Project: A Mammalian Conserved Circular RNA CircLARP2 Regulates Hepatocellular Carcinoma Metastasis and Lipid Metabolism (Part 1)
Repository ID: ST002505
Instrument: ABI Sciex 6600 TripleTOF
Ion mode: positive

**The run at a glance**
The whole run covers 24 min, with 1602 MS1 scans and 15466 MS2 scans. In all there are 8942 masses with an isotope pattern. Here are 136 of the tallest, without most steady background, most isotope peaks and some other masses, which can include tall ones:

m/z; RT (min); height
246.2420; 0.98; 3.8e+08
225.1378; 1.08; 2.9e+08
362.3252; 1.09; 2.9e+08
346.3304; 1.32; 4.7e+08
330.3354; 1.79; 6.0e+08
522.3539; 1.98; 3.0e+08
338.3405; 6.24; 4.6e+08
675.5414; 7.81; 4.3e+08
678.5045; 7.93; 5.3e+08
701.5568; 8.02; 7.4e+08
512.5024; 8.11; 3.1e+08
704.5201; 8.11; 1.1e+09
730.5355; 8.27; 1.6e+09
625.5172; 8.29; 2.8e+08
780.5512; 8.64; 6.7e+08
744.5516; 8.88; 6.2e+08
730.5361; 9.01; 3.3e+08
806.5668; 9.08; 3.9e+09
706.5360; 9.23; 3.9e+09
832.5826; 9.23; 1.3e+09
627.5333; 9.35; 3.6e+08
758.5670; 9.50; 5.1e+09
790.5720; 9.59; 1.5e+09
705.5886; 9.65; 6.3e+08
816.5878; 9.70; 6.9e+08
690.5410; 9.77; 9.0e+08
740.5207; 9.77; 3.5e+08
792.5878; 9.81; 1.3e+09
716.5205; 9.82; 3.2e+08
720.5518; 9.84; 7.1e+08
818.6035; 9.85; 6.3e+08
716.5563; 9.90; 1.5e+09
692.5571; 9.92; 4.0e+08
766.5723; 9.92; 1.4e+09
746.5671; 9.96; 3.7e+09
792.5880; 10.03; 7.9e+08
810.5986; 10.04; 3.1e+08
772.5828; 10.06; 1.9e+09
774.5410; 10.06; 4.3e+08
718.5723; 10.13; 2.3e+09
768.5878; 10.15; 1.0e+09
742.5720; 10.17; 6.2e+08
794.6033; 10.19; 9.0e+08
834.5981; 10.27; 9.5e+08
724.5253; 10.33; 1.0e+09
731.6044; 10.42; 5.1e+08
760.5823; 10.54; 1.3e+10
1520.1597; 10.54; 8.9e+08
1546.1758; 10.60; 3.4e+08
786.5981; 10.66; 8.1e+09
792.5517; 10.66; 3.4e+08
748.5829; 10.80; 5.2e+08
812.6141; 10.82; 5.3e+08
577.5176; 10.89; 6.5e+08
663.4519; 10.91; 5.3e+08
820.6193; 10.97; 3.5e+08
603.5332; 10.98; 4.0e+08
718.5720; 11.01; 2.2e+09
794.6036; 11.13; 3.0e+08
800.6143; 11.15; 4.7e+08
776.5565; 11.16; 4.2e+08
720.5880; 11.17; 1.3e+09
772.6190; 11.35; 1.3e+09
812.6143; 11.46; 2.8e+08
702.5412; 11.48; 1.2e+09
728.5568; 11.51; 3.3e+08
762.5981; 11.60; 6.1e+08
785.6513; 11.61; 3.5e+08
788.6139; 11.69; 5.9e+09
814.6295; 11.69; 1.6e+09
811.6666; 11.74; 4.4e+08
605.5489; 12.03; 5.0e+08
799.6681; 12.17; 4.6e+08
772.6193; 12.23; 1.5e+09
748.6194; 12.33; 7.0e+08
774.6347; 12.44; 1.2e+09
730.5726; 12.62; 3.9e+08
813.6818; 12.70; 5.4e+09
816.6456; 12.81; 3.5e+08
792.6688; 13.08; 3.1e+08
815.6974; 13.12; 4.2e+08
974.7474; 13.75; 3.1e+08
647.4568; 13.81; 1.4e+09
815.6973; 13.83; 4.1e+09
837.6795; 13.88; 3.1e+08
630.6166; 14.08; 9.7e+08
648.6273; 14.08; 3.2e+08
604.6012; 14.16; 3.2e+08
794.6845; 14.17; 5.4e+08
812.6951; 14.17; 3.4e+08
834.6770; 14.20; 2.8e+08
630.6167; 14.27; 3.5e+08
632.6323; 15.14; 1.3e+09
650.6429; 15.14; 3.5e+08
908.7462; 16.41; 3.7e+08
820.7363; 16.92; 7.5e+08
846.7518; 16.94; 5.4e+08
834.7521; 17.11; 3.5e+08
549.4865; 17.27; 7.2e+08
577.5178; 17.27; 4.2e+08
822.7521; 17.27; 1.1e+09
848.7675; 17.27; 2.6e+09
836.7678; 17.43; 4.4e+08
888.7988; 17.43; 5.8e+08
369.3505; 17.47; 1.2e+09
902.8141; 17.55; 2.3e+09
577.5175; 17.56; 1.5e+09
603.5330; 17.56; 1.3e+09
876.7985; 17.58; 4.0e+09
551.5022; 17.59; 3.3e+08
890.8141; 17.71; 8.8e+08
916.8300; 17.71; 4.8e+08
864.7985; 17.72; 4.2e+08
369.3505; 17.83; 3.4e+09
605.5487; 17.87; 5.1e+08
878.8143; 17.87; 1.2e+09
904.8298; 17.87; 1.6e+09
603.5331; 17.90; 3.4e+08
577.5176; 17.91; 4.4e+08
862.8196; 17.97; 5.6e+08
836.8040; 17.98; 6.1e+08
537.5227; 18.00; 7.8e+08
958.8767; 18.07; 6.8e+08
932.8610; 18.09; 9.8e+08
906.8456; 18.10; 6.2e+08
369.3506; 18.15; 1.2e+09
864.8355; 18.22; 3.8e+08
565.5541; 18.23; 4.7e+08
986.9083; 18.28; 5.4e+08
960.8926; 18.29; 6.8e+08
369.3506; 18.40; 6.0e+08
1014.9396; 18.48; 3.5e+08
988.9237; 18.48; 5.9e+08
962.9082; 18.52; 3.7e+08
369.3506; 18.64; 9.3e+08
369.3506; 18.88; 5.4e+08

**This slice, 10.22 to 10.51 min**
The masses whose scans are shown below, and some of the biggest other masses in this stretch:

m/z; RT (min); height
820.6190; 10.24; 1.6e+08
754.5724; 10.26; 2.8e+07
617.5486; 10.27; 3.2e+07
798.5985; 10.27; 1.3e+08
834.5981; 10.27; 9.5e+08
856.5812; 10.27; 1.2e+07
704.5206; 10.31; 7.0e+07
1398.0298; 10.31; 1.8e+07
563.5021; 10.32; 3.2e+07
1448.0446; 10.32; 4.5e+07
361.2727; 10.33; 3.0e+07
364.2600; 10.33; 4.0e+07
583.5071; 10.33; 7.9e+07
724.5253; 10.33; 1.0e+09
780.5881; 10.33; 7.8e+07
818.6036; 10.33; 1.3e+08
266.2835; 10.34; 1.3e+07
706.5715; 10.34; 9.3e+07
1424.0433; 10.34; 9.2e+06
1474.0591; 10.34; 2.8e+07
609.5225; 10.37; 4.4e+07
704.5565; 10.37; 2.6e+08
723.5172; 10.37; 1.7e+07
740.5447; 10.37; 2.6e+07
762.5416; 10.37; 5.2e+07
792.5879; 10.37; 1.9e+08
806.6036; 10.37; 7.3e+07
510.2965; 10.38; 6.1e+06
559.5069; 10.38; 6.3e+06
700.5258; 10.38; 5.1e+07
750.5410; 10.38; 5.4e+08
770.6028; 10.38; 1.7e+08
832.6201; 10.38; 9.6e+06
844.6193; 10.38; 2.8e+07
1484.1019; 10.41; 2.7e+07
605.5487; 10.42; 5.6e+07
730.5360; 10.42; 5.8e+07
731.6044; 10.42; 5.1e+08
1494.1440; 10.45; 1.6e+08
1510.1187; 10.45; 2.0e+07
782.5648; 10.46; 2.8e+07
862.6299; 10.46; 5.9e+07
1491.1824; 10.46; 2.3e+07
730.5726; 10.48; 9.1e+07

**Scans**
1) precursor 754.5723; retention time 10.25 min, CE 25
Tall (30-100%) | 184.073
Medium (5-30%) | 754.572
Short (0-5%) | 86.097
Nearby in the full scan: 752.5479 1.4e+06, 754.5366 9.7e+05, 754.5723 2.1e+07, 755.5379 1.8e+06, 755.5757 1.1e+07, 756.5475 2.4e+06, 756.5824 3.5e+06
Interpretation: Best ion formula, uncertain: C43H81NO7P+.
Peaks:
m/z 754.572 C43H81NO7P+ precursor
m/z 184.073 C5H15NO4P+

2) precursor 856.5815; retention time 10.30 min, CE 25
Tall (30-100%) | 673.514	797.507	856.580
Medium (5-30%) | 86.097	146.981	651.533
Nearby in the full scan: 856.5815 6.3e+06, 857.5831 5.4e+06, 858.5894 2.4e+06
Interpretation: Tentatively the lipid PC 40:6 (C48H84NO8P, [M+Na]+). Confidence 0.61.
Peaks:
m/z 856.580 C48H84NNaO8P+ precursor
m/z 673.514 C36H75NaO7P+
m/z 146.981 C2H5NaO4P+
m/z 86.097 C5H12N+

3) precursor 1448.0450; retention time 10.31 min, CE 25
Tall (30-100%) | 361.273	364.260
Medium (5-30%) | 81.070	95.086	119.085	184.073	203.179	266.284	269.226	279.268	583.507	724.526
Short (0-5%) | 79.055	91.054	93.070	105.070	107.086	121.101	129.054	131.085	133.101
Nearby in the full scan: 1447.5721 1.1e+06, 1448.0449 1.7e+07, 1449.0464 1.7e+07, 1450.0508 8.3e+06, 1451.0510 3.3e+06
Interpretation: The ion is C82H149N2O14P2+. This ion alone may not settle the call.

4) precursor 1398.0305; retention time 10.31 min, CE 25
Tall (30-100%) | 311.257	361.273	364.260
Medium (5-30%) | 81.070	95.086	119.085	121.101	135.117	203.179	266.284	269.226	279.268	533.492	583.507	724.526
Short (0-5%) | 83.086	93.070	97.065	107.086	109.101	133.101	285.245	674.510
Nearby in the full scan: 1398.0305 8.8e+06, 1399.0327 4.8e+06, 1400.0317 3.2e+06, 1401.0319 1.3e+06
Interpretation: By mass alone: 135.117 C10H15+, 121.101 C9H13+, 119.085 C9H11+, 95.086 C7H11+, 81.070 C6H9+.

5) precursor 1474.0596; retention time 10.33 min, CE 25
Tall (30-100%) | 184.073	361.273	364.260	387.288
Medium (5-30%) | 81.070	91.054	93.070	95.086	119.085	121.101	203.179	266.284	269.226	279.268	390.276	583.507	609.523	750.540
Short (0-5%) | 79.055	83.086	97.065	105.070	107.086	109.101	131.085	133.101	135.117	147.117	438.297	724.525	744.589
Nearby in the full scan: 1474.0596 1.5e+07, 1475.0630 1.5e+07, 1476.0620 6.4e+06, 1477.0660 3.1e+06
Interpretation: By mass alone: 121.101 C9H13+, 119.085 C9H11+, 95.086 C7H11+, 93.070 C7H9+, 91.054 C7H7+, 81.070 C6H9+.

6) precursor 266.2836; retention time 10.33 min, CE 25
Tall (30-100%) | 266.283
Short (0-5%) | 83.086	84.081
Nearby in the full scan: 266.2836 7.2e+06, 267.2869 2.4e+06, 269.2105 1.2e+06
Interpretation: The ion is C18H36N+. Possibly formed in the source. Confidence 1.00.
Peaks:
m/z 266.283 C18H36N+ precursor
m/z 84.081 C5H10N+
m/z 83.086 C6H11+

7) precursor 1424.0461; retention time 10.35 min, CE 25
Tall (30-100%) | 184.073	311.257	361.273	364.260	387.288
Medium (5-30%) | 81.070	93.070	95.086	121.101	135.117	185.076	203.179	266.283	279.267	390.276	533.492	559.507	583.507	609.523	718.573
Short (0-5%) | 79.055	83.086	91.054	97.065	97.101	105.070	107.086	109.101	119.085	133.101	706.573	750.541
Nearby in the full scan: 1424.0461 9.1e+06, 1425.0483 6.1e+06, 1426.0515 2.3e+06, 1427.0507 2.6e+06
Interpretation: By mass alone: 135.117 C10H15+, 121.101 C9H13+, 95.086 C7H11+, 93.070 C7H9+, 81.070 C6H9+.

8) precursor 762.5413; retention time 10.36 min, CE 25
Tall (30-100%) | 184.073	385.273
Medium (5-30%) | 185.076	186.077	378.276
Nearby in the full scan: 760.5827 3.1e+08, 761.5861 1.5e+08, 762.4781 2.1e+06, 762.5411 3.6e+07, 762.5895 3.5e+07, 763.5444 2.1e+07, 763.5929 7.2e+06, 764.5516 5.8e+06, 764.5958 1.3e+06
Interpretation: Best ion formula, uncertain: C44H77NO7P+. Confidence 0.78. Likely class: Glycerophospholipids. The spectrum may be mixed.
Peaks:
m/z 378.276 C19H41NO4P+
m/z 184.073 C5H15NO4P+

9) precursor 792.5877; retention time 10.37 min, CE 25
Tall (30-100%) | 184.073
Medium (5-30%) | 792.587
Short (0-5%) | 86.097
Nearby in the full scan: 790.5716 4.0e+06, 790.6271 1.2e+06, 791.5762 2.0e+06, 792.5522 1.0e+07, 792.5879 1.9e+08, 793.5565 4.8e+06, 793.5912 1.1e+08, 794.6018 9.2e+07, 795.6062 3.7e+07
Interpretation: Ion C46H83NO7P+, likely [M+H]+ of C46H82NO7P; structure open. Confidence 0.89. Likely class: Glycerophospholipids.
Peaks:
m/z 792.587 C46H83NO7P+ precursor
m/z 184.073 C5H15NO4P+

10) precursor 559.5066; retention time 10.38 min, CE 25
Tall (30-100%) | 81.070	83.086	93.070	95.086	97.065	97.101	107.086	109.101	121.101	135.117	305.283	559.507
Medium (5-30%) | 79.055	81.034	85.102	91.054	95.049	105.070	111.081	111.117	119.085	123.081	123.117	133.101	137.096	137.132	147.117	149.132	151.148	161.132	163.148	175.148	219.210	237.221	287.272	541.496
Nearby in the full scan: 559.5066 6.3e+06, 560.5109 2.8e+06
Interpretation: Best ion formula, uncertain: C37H67O3+. Confidence 0.59.
Peaks:
m/z 559.507 C37H67O3+ precursor
m/z 305.283 C21H37O+
m/z 287.272 C21H35+
m/z 237.221 C16H29O+
m/z 219.210 C16H27+
m/z 175.148 C13H19+
m/z 163.148 C12H19+
m/z 161.132 C12H17+
m/z 151.148 C11H19+
m/z 149.132 C11H17+
m/z 147.117 C11H15+
m/z 137.132 C10H17+
m/z 137.096 C9H13O+
m/z 135.117 C10H15+
m/z 133.101 C10H13+
m/z 123.117 C9H15+
m/z 123.081 C8H11O+
m/z 121.101 C9H13+
m/z 119.085 C9H11+
m/z 111.117 C8H15+
m/z 111.081 C7H11O+
m/z 109.101 C8H13+
m/z 107.086 C8H11+
m/z 105.070 C8H9+
m/z 97.101 C7H13+
m/z 97.065 C6H9O+
m/z 95.086 C7H11+
m/z 95.049 C6H7O+
m/z 93.070 C7H9+
m/z 91.054 C7H7+
m/z 85.102 C6H13+
m/z 83.086 C6H11+
m/z 81.070 C6H9+
m/z 81.034 C5H5O+
m/z 79.055 C6H7+

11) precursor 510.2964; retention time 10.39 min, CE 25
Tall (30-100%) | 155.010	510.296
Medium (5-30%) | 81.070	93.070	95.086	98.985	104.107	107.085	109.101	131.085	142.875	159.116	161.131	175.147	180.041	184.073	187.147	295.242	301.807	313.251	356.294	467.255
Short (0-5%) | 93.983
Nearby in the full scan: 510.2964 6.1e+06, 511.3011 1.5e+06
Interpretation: By mass alone: 131.085 C10H11+, 109.101 C8H13+, 107.085 C8H11+, 104.107 C5H14NO+, 95.086 C7H11+, 93.070 C7H9+, 81.070 C6H9+.

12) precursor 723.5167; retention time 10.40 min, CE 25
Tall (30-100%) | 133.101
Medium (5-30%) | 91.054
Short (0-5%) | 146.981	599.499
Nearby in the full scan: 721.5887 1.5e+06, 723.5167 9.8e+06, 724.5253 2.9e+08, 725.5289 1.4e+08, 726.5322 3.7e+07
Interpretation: By mass alone: 133.101 C10H13+, 91.054 C7H7+.

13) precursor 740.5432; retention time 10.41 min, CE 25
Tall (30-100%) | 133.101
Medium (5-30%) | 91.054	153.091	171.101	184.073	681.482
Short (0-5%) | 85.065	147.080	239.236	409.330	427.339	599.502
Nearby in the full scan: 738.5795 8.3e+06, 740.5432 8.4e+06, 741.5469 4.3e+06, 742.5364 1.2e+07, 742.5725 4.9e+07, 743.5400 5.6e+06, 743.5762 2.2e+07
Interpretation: Best ion formula, uncertain: C45H74NO7+. Confidence 0.68.
Peaks:
m/z 599.502 C39H67O4+
m/z 171.101 C9H15O3+
m/z 153.091 C9H13O2+
m/z 133.101 C10H13+
m/z 91.054 C7H7+
Ranked candidates for C45H70O7 [M+NH4]+:
12% CCCCCCCCCCCCCCCC(=O)OCC(O)C1OC(c2ccc(CCC)cc2)OC2C(CCC)OC(c3ccc(CCC)cc3)OC12 (in silico)
3% CCCCCCCCCCCCCCCC(=O)OC(CO)C1OC(c2ccc(CCC)cc2)OC2C(CCC)OC(c3ccc(CCC)cc3)OC12 (in silico)
85% none of these

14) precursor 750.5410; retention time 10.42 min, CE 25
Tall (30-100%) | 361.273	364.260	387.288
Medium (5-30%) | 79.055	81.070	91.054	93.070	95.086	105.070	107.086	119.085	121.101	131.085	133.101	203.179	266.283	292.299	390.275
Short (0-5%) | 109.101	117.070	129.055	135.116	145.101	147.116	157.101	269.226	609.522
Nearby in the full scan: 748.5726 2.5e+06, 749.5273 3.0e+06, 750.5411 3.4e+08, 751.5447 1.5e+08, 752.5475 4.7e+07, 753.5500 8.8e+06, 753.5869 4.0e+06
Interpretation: The ion is C43H77NO7P+.

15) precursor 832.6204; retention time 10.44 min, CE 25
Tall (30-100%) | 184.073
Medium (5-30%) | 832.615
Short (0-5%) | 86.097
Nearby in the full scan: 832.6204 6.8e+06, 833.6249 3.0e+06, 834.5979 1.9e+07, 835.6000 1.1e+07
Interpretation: Best ion formula, uncertain: C49H87NO7P+. Confidence 0.87. Likely class: Glycerophospholipids.
Peaks:
m/z 832.615 C49H87NO7P+ precursor
m/z 184.073 C5H15NO4P+
m/z 86.097 C5H12N+

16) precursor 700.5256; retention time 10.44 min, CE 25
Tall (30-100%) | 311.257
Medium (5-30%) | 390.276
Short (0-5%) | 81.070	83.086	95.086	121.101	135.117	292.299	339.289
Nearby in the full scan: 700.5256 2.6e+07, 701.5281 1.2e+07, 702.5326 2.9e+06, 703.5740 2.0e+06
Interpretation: The ion is C39H75NO7P+.

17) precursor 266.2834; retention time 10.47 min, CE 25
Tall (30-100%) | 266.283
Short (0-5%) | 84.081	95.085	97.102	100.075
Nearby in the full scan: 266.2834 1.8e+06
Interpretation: Ion C18H36N+, likely [M+H]+ of C18H35N; structure open. Confidence 0.77.
Peaks:
m/z 266.283 C18H36N+ precursor
m/z 97.102 C7H13+
m/z 95.085 C7H11+
m/z 84.081 C5H10N+
Ranked candidates for C18H35N [M+H]+:
33% Stearonitrile, CCCCCCCCCCCCCCCCCC#N
5% octadeca-9,12-dien-1-amine, CCCCCC=CCC=CCCCCCCCCN
4% CC(C)CCCC(C)C1CCC2NCCCCC21C
58% none of these

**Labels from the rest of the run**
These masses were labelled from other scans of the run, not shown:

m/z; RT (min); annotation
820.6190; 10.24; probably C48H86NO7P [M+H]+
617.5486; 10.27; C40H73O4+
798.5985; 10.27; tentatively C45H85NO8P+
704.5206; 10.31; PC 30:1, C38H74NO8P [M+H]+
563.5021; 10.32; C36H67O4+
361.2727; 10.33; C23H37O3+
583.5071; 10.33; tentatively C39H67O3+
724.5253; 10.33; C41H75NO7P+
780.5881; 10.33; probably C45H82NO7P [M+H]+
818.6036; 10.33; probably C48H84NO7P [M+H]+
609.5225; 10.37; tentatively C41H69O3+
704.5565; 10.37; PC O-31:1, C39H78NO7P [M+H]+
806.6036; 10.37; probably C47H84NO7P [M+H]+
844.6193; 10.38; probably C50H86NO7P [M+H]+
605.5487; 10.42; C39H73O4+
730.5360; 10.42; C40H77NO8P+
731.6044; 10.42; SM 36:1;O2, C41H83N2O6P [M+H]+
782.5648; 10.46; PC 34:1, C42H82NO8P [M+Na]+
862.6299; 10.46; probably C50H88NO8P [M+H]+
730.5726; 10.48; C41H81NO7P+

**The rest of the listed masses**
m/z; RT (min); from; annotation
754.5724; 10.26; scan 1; tentatively C43H81NO7P+
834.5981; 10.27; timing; probably [M+H]+ of the molecule that gives 856.5812 (tentatively PC 40:6)
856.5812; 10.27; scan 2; tentatively PC 40:6, C48H84NO8P [M+Na]+
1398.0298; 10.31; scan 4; not assigned
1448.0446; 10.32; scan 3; probably C82H149N2O14P2+
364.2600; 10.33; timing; probably an in-source fragment of the molecule that gives 1448.0446 (C82H149N2O14P2+)
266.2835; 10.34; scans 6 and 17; probably C18H35N [M+H]+
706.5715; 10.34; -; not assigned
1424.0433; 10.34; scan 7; not assigned
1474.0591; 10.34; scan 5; not assigned
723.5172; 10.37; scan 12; not assigned
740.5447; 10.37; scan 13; tentatively C45H74NO7+
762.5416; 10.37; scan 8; tentatively C44H77NO7P+ (the spectrum may be mixed)
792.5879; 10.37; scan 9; probably C46H82NO7P [M+H]+
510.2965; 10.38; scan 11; not assigned
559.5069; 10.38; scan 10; tentatively C37H67O3+
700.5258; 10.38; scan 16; probably C39H75NO7P+
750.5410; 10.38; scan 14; probably C43H77NO7P+
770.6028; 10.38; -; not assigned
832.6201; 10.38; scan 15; tentatively C49H87NO7P+
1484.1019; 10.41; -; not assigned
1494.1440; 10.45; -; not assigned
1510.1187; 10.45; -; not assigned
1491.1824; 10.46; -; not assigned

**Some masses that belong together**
- At 10.27 min, 2 masses probably come from one molecule, tentatively PC 40:6 (C48H84NO8P): 856.5812 [M+Na]+ and 834.5981 [M+H]+.